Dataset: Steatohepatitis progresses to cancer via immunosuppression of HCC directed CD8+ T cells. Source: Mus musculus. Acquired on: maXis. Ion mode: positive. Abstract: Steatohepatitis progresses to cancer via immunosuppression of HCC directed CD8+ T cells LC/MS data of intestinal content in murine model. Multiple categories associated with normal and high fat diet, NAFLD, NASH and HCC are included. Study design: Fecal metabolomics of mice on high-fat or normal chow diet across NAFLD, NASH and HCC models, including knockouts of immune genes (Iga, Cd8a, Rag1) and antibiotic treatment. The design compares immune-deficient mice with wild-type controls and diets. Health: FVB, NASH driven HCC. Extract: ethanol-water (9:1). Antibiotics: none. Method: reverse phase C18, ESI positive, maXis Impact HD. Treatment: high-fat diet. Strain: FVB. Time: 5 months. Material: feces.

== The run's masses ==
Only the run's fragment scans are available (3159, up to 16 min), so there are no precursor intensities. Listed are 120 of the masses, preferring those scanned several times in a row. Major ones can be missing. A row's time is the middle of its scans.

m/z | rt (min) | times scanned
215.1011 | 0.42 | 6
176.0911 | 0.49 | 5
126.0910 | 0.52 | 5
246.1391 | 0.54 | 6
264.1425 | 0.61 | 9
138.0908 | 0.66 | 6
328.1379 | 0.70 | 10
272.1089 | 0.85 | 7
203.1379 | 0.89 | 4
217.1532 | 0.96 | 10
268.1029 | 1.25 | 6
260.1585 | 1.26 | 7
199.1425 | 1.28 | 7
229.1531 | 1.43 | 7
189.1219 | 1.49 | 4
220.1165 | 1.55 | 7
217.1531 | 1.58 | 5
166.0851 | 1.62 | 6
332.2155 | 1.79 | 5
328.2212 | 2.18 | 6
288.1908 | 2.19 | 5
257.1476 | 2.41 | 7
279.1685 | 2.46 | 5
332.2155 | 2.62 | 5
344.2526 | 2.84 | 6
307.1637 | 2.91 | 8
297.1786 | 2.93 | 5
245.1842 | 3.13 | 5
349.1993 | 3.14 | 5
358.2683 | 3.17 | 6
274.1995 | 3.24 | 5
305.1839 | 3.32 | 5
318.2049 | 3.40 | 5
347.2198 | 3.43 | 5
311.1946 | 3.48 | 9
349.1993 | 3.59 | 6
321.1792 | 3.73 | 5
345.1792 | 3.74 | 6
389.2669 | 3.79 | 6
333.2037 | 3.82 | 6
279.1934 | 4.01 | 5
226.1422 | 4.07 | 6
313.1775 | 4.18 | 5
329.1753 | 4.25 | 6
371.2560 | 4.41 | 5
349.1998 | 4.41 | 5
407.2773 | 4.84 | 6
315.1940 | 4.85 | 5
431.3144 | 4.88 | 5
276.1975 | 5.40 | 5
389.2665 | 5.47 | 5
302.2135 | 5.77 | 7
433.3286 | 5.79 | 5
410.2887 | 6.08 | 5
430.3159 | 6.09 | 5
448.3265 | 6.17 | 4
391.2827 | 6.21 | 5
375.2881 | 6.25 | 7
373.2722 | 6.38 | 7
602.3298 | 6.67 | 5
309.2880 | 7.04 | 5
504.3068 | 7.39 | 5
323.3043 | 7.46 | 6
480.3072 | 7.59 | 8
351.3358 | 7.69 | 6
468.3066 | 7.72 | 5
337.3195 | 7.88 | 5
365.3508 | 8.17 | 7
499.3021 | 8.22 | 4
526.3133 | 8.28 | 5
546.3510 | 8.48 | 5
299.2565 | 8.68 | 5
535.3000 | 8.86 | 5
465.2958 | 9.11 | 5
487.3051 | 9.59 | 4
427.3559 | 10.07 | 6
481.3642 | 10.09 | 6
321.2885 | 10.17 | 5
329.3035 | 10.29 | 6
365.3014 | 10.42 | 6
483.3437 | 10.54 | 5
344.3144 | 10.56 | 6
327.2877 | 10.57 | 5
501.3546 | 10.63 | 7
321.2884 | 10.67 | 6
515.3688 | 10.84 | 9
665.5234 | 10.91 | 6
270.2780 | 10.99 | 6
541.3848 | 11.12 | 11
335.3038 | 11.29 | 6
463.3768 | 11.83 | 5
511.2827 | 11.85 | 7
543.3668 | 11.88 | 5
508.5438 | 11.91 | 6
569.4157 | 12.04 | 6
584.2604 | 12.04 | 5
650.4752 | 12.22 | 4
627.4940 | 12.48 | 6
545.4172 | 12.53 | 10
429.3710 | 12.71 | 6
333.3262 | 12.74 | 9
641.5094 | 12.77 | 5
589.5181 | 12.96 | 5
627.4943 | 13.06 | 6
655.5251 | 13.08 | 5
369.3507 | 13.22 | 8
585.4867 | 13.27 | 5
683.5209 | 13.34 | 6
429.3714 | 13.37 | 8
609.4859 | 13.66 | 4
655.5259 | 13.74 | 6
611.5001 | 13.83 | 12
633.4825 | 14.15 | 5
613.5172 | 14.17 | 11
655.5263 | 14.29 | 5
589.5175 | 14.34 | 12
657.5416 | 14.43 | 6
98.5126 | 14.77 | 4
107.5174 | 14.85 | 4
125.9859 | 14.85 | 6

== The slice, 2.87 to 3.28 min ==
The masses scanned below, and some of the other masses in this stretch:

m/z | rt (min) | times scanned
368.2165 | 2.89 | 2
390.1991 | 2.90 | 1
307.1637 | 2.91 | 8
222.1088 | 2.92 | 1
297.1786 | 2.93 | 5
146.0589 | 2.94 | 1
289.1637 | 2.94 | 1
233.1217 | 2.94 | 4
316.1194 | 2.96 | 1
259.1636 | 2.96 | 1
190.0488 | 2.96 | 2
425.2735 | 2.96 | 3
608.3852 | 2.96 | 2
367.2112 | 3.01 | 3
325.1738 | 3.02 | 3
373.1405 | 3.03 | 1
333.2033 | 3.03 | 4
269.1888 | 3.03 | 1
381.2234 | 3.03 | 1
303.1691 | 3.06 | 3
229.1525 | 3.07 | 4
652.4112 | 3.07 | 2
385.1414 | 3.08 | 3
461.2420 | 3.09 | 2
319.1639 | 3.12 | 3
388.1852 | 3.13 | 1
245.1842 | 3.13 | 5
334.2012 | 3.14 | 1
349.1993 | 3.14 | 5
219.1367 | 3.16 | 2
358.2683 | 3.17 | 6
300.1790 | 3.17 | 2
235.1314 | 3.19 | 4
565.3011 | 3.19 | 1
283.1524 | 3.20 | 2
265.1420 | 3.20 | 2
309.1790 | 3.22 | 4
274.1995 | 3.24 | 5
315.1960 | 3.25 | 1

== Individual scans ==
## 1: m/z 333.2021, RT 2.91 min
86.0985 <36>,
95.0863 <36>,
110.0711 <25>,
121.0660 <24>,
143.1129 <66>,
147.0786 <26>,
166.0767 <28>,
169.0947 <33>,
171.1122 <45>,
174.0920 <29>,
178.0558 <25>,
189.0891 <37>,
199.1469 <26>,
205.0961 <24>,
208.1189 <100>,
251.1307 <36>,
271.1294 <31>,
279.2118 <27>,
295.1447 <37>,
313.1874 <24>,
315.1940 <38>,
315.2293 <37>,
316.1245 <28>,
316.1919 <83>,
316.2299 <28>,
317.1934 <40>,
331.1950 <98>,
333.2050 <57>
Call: Tentative composition C20H29O4+. This scan alone may not settle the call. Much of the strong signal is not assigned to this ion.

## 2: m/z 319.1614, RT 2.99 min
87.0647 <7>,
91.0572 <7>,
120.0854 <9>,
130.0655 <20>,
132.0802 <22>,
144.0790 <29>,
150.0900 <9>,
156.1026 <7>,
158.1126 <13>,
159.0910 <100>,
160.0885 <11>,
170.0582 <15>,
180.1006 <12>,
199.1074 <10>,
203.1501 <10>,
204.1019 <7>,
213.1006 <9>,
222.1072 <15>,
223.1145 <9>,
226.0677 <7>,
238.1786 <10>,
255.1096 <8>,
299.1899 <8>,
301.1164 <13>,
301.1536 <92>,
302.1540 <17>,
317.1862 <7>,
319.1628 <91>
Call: Ion C17H23N2O4+, likely [M+H]+ of C17H22N2O4; structure open. This scan alone may not settle the call.
Fragment ions:
- 130.0655 C9H8N+ loss of C8H15NO4
- 132.0802 C9H10N+ loss of C8H13NO4
- 144.0790 C10H10N+ loss of C7H13NO4
- 150.0900 C9H12NO+ loss of C8H11NO3
- 156.1026 C8H14NO2+ loss of C9H9NO2
- 159.0910 C10H11N2+ loss of C7H12O4
- 170.0582 C11H8NO+ loss of C6H15NO3
- 180.1006 C10H14NO2+ loss of C7H9NO2
- 199.1074 C9H15N2O3+ loss of C8H8O
- 204.1019 C12H14NO2+ loss of C5H9NO2
- 213.1006 C13H13N2O+ loss of C4H10O3
- 301.1536 C17H21N2O3+ loss of H2O
- 319.1628 C17H23N2O4+ (precursor)

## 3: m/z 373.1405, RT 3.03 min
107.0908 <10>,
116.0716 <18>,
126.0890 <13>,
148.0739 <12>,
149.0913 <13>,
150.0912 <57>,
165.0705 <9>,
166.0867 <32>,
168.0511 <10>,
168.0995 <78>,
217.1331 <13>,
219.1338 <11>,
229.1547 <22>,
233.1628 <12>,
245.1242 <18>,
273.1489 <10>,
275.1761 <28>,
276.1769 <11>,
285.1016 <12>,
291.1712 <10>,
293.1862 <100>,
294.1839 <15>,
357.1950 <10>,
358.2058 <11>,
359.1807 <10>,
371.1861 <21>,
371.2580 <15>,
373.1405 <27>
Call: Mass differences fit SO3 to 293.1862. Formula: undetermined. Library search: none.

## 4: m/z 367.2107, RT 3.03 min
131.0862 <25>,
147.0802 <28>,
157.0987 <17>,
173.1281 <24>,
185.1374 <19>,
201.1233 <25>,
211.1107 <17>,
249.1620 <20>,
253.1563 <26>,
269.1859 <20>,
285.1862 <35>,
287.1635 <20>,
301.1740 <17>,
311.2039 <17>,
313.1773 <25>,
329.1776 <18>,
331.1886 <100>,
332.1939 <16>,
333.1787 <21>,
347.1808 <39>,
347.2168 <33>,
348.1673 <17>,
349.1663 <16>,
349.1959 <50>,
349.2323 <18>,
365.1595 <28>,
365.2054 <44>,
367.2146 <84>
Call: Mass differences fit 2 H2O to 331.1886. Low-mass fragments fit 131.0862 C10H11+. Formula: undetermined. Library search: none.

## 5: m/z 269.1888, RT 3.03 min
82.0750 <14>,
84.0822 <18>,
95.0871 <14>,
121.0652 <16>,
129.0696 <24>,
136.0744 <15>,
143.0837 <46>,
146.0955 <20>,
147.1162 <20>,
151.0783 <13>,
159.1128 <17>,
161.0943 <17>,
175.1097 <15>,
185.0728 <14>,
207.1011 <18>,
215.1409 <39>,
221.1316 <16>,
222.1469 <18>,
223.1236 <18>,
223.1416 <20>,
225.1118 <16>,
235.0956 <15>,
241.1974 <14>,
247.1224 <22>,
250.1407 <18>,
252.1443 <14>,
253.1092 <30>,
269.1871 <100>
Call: Low-mass fragments fit 147.1162 C11H15+, 129.0696 C10H9+, 121.0652 C8H9O+. Formula: undetermined. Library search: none.

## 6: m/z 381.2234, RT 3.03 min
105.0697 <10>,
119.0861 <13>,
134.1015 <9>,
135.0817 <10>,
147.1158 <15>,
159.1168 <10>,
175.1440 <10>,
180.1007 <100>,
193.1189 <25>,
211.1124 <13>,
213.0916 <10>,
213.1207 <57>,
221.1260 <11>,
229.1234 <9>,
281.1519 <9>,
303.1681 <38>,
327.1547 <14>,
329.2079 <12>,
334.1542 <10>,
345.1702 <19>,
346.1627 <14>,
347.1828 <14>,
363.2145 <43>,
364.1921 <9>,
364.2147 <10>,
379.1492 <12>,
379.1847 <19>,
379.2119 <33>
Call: Mass differences fit H2O to 363.2145. Low-mass fragments fit 159.1168 C12H15+, 119.0861 C9H11+, 105.0697 C8H9+. Formula: undetermined. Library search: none.

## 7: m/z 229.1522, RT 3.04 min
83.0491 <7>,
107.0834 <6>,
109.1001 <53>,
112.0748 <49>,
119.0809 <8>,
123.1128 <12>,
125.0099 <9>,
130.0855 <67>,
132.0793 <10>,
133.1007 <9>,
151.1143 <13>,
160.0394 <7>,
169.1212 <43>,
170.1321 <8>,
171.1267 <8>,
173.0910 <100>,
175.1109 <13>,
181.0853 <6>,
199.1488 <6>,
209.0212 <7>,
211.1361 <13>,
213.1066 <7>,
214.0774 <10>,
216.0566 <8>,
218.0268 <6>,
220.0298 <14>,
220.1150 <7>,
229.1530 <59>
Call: Tentative composition C11H21N2O3+. The call may need more than this one scan.
Fragment ions:
- 83.0491 C5H7O+ loss of C6H14N2O2
- 109.1001 C8H13+ loss of C3H8N2O3
- 112.0748 C6H10NO+ loss of C5H11NO2
- 119.0809 C4H11N2O2+ loss of C7H10O
- 130.0855 C6H12NO2+ loss of C5H9NO
- 132.0793 C9H10N+
- 133.1007 C10H13+
- 169.1212 C10H17O2+ loss of CH4N2O
- 173.0910 C7H13N2O3+ loss of C4H8
- 229.1530 C11H21N2O3+ (precursor)

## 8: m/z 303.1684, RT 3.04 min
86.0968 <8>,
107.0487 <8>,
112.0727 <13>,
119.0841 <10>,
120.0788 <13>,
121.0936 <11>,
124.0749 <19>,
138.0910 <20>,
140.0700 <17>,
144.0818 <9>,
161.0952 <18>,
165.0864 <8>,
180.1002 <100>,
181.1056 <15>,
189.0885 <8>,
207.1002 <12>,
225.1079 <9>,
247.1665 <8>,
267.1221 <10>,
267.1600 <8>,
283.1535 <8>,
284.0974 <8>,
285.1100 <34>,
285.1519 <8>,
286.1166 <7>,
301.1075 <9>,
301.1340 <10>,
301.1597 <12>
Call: Tentative composition C17H23N2O3+.
Fragment ions:
- 86.0968 C5H12N+
- 107.0487 C7H7O+ loss of C10H16N2O2
- 119.0841 C9H11+ loss of C8H12N2O3
- 124.0749 C7H10NO+ loss of C10H13NO2
- 138.0910 C8H12NO+ loss of C9H11NO2
- 140.0700 C7H10NO2+ loss of C10H13NO
- 161.0952 C11H13O+ loss of C6H10N2O2
- 180.1002 C10H14NO2+ loss of C7H9NO
- 207.1002 C12H15O3+ loss of C5H8N2
- 247.1665 C16H23O2+ loss of CN2O

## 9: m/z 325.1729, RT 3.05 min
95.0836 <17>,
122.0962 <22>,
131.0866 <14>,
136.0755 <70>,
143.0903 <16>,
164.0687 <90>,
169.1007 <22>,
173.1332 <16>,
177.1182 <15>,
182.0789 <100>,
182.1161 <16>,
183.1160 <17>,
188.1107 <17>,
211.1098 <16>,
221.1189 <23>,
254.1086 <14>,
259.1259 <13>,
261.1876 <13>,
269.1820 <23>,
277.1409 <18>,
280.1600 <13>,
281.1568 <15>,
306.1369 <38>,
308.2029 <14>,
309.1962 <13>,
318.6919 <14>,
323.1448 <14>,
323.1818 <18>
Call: Tentative composition C16H25N2O5+. This ion alone may not settle the call.
Fragment ions:
- 122.0962 C8H12N+
- 136.0755 C8H10NO+ loss of C8H15NO4
- 164.0687 C9H10NO2+ loss of C7H15NO3
- 169.1007 C13H13+
- 173.1332 C13H17+ loss of C3H8N2O5
- 182.0789 C9H12NO3+ loss of C7H13NO2
- 182.1161 C10H16NO2+ loss of C6H9NO3
- 183.1160 C14H15+
- 211.1098 C15H15O+
- 259.1259 C11H19N2O5+ loss of C5H6

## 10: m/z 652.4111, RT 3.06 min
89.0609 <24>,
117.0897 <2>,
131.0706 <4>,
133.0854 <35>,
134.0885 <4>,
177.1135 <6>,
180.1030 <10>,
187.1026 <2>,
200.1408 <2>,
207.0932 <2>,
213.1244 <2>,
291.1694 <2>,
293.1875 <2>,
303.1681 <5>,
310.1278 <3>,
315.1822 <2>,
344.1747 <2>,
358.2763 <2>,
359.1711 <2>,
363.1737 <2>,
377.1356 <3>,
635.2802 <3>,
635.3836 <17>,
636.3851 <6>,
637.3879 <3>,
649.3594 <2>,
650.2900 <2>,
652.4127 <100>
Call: [M+NH4]+ of C28H58O15, probably HO-PEG14-OH, OCCOCCOCCOCCOCCOCCOCCOCCOCCOCCOCCOCCOCCOCCO. Likely class: Organooxygen compounds.
Fragment ions:
- 117.0897 C6H13O2+
- 131.0706 C6H11O3+
- 133.0854 C6H13O3+ from *CCOCCOCCO
- 293.1875 C21H25O+
- 310.1278 C15H20NO6+
- 635.3836 C28H59O15+ loss of NH3
- 652.4127 C28H62NO15+ (precursor)
Ranked candidates for C28H58O15 [M+NH4]+:
- HO-PEG14-OH, OCCOCCOCCOCCOCCOCCOCCOCCOCCOCCOCCOCCOCCOCCO 83%
- not listed 17%

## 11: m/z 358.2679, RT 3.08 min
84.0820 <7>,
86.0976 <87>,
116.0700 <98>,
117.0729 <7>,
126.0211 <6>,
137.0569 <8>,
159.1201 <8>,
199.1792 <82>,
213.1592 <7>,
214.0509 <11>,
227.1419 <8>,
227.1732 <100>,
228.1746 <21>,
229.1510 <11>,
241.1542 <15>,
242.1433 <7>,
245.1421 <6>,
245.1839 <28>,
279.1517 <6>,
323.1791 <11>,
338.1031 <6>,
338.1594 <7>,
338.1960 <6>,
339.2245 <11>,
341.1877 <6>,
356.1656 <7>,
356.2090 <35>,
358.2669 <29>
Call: Tentatively Leu-Leu-Ile, CCC(C)C(NC(=O)C(CC(C)C)NC(=O)C(N)CC(C)C)C(=O)O or a related isomer (C18H35N3O4, [M+H]+).
Fragment ions:
- 116.0700 C5H10NO2+
- 199.1792 C11H23N2O+ loss of C7H13NO3
- 213.1592 C11H21N2O2+ loss of C7H15NO2
- 227.1732 C12H23N2O2+ loss of C6H13NO2
- 241.1542 C12H21N2O3+ loss of C6H15NO
- 245.1839 C12H25N2O3+ loss of C6H11NO
- 358.2669 C18H36N3O4+ (precursor)

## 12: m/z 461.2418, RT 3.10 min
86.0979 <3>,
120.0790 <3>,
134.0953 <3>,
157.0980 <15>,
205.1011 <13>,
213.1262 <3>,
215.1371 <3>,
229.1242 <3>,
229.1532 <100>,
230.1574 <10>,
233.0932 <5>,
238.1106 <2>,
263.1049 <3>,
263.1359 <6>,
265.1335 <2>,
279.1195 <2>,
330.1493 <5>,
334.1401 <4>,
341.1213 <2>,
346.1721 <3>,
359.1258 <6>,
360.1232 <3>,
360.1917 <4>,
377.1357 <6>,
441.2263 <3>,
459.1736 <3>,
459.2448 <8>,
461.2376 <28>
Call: Ion C20H37N4O6S+, likely [M+H]+ of C20H36N4O6S; structure open. Likely class: Carboxylic acids and derivatives.
Fragment ions:
- 229.1532 C11H21N2O3+
- 359.1258 C15H23N2O6S+ loss of C5H14N2
- 461.2376 C20H37N4O6S+ (precursor)
Ranked candidates for C20H36N4O6S [M+H]+:
- CCC(C)C(NC(=O)C1CCCN1C(=O)C(CCSC)NC(=O)C(N)C(C)O)C(=O)O (in silico) 13%
- CSCCC(NC(=O)C(N)C(C)O)C(=O)N1CCCC1C(=O)NC(CC(C)C)C(=O)O (in silico) 6%
- not listed 81%

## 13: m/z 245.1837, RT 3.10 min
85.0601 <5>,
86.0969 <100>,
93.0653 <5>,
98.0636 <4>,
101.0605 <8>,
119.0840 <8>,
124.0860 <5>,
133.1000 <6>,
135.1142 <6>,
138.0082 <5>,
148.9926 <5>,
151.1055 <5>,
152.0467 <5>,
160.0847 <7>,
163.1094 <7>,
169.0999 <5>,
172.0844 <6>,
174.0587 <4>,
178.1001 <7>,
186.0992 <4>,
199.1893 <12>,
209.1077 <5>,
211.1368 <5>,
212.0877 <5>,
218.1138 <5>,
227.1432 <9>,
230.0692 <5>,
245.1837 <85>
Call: Ion C12H25N2O3+, likely [M+H]+ of C12H24N2O3; structure open. Likely class: Carboxylic acids and derivatives. This scan alone may not settle the call.
Fragment ions:
- 86.0969 C5H12N+ loss of C7H13NO3
- 93.0653 C2H9N2O2+ loss of C10H16O
- 101.0605 C5H9O2+ loss of C7H16N2O
- 119.0840 C9H11+
- 133.1000 C10H13+
- 245.1837 C12H25N2O3+ (precursor)
Ranked candidates for C12H24N2O3 [M+H]+:
- Leucylleucine, CC(C)CC(N)C(=O)NC(CC(C)C)C(=O)O 22%
- H-Leu-Ile-OH, CCC(C)C(NC(=O)C(N)CC(C)C)C(=O)O 11%
- not listed 67%

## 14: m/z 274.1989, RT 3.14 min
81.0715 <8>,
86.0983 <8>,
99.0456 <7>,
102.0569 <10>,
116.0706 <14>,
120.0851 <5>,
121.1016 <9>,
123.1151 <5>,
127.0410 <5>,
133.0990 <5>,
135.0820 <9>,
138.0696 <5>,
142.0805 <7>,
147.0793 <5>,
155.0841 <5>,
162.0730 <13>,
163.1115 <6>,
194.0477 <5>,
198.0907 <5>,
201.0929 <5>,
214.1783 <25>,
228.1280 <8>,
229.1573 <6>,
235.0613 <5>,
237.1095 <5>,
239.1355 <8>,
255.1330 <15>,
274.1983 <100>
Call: Ion formula C14H28NO4+; adduct and structure open. This scan alone may not settle the call.

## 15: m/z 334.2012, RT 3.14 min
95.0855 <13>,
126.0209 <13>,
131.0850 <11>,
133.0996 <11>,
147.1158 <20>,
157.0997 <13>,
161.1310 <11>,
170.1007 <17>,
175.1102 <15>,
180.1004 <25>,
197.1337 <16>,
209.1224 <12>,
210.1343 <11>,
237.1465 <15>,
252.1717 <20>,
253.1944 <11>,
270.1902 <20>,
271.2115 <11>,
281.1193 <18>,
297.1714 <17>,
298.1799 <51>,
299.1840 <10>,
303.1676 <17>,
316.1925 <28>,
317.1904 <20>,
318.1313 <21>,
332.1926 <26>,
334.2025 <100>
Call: Tentative composition C19H28NO4+.

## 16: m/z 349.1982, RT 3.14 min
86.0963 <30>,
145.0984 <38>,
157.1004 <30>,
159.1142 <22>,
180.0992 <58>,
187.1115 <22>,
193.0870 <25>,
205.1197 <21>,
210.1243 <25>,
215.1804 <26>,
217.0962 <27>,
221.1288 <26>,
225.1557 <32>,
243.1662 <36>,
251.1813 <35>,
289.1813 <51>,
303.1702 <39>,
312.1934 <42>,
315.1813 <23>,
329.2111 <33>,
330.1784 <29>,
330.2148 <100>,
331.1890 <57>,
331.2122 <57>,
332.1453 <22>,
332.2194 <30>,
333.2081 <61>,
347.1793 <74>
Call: Mass differences fit H2O to 331.1890. Low-mass fragments fit 157.1004 C12H13+, 86.0963 C5H12N+. Possible markers: 86.0963 (leucine or isoleucine immonium). Formula: undetermined. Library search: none.

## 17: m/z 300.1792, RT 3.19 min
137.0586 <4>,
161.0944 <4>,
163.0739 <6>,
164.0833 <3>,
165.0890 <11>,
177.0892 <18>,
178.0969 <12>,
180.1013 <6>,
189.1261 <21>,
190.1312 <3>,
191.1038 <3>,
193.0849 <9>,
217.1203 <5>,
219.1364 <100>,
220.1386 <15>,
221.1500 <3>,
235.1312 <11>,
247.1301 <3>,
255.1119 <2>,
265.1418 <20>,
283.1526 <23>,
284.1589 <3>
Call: Ion C15H26NO5+, likely [M+NH4]+ of C15H22O5; structure open.
Fragment ions:
- 161.0944 C11H13O+
- 163.0739 C10H11O2+
- 165.0890 C10H13O2+ loss of C5H13NO3
- 180.1013 C10H14NO2+ loss of C5H12O3
- 189.1261 C13H17O+
- 217.1203 C14H17O2+
- 219.1364 C14H19O2+
- 235.1312 C14H19O3+
- 265.1418 C15H21O4+ loss of H2O + NH3
- 283.1526 C15H23O5+ loss of NH3

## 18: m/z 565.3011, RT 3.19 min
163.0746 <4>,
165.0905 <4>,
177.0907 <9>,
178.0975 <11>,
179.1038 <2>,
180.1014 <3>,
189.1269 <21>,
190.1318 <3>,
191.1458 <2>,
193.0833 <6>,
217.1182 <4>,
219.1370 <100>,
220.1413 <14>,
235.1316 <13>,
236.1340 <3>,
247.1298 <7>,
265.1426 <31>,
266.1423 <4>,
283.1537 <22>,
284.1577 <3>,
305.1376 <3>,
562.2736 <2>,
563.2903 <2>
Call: Comes out with scan 17, and the two masses fit one molecule, C15H22O5, as [M+NH4]+ there and [2M+H]+ here. So this ion is probably C30H45O10+.
Fragment ions:
- 163.0746 C10H11O2+
- 177.0907 C11H13O2+
- 189.1269 C13H17O+
- 219.1370 C14H19O2+
- 235.1316 C14H19O3+
- 247.1298 C15H19O3+
- 265.1426 C15H21O4+
- 283.1537 C15H23O5+

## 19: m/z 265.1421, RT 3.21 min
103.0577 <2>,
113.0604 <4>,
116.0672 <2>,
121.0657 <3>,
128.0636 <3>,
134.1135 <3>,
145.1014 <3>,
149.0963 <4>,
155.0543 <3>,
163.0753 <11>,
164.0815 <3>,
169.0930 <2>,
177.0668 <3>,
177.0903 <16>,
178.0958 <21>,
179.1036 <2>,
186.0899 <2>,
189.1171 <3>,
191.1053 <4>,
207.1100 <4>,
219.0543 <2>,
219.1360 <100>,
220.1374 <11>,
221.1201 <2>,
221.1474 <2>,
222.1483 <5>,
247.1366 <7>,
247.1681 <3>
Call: Appears at about the same time as scan 17, and together they fit one molecule, C15H22O5, as [M+NH4]+ there and [M+H-H2O]+ here. That would make the ion C15H21O4+.
Fragment ions:
- 113.0604 C6H9O2+ loss of C9H12O2
- 163.0753 C10H11O2+ loss of C5H10O2
- 177.0903 C11H13O2+ loss of C4H8O2
- 219.1360 C14H19O2+ loss of CH2O2

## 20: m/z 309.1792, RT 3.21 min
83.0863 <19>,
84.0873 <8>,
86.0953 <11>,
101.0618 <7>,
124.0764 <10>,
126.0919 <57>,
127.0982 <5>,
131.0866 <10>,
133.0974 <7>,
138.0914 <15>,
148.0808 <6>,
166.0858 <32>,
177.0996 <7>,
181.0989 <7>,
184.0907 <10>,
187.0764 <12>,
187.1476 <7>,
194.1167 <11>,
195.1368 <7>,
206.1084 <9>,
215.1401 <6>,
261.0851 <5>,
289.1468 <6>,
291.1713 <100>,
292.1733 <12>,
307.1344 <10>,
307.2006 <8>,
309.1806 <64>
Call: Ion C16H25N2O4+, likely [M+H]+ of C16H24N2O4; structure open.
Fragment ions:
- 83.0863 C6H11+
- 86.0953 C5H12N+
- 124.0764 C7H10NO+ loss of C9H15NO3
- 126.0919 C7H12NO+ loss of C9H13NO3
- 133.0974 C5H13N2O2+ loss of C11H12O2
- 138.0914 C8H12NO+ loss of C8H13NO3
- 166.0858 C9H12NO2+ loss of C7H13NO2
- 187.1476 C14H19+ loss of C2H6N2O4
- 194.1167 C11H16NO2+ loss of C5H9NO2
- 195.1368 C12H19O2+ loss of C4H6N2O2
- 291.1713 C16H23N2O3+ loss of H2O
- 309.1806 C16H25N2O4+ (precursor)

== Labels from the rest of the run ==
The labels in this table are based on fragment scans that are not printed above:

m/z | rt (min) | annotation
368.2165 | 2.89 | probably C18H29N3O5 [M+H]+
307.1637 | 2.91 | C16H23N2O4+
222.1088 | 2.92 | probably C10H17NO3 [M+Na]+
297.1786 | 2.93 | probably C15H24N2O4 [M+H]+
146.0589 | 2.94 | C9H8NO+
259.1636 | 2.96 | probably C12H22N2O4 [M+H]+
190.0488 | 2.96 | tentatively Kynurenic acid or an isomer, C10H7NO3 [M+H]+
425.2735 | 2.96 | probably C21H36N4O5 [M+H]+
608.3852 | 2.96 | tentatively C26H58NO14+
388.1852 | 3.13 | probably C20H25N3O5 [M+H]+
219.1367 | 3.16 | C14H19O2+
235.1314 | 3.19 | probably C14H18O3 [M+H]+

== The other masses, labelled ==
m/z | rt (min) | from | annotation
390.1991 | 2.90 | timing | probably [M+Na]+ of the molecule that gives 368.2165 (C18H29N3O5)
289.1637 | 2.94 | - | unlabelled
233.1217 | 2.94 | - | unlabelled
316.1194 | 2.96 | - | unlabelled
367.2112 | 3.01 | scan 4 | unlabelled
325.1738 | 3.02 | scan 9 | tentatively C16H25N2O5+
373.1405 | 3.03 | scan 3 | unlabelled
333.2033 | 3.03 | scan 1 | tentatively C20H29O4+ (the spectrum may be mixed)
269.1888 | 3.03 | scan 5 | unlabelled
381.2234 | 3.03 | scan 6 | unlabelled
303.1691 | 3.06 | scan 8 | tentatively C17H23N2O3+
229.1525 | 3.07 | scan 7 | tentatively C11H21N2O3+
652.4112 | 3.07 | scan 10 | likely HO-PEG14-OH, C28H58O15 [M+NH4]+, usually a lab contaminant
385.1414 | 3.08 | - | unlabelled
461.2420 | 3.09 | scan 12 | probably C20H36N4O6S [M+H]+
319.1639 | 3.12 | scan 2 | probably C17H22N2O4 [M+H]+
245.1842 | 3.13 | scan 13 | probably C12H24N2O3 [M+H]+
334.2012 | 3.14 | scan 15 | tentatively C19H28NO4+
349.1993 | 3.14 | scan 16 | unlabelled
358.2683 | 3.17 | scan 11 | tentatively Leu-Leu-Ile or an isomer, C18H35N3O4 [M+H]+
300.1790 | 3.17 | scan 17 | probably C15H22O5 [M+NH4]+
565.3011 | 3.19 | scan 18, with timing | probably [2M+H]+ of the molecule that gives 300.1790 (C15H22O5)
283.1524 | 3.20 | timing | probably [M+H]+ of the molecule that gives 300.1790 (C15H22O5)
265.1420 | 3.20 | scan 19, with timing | probably [M+H-H2O]+ of the molecule that gives 300.1790 (C15H22O5)
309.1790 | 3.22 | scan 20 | probably C16H24N2O4 [M+H]+
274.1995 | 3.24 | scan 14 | probably C14H28NO4+
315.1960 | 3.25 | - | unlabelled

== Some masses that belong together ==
- At 2.89 min, 2 masses probably come from one molecule, C18H29N3O5: 368.2165 [M+H]+ and 390.1991 [M+Na]+.
- At 3.17 min, 4 masses probably come from one molecule, C15H22O5: 300.1790 [M+NH4]+, 283.1524 [M+H]+, 265.1420 [M+H-H2O]+ and 565.3011 [2M+H]+.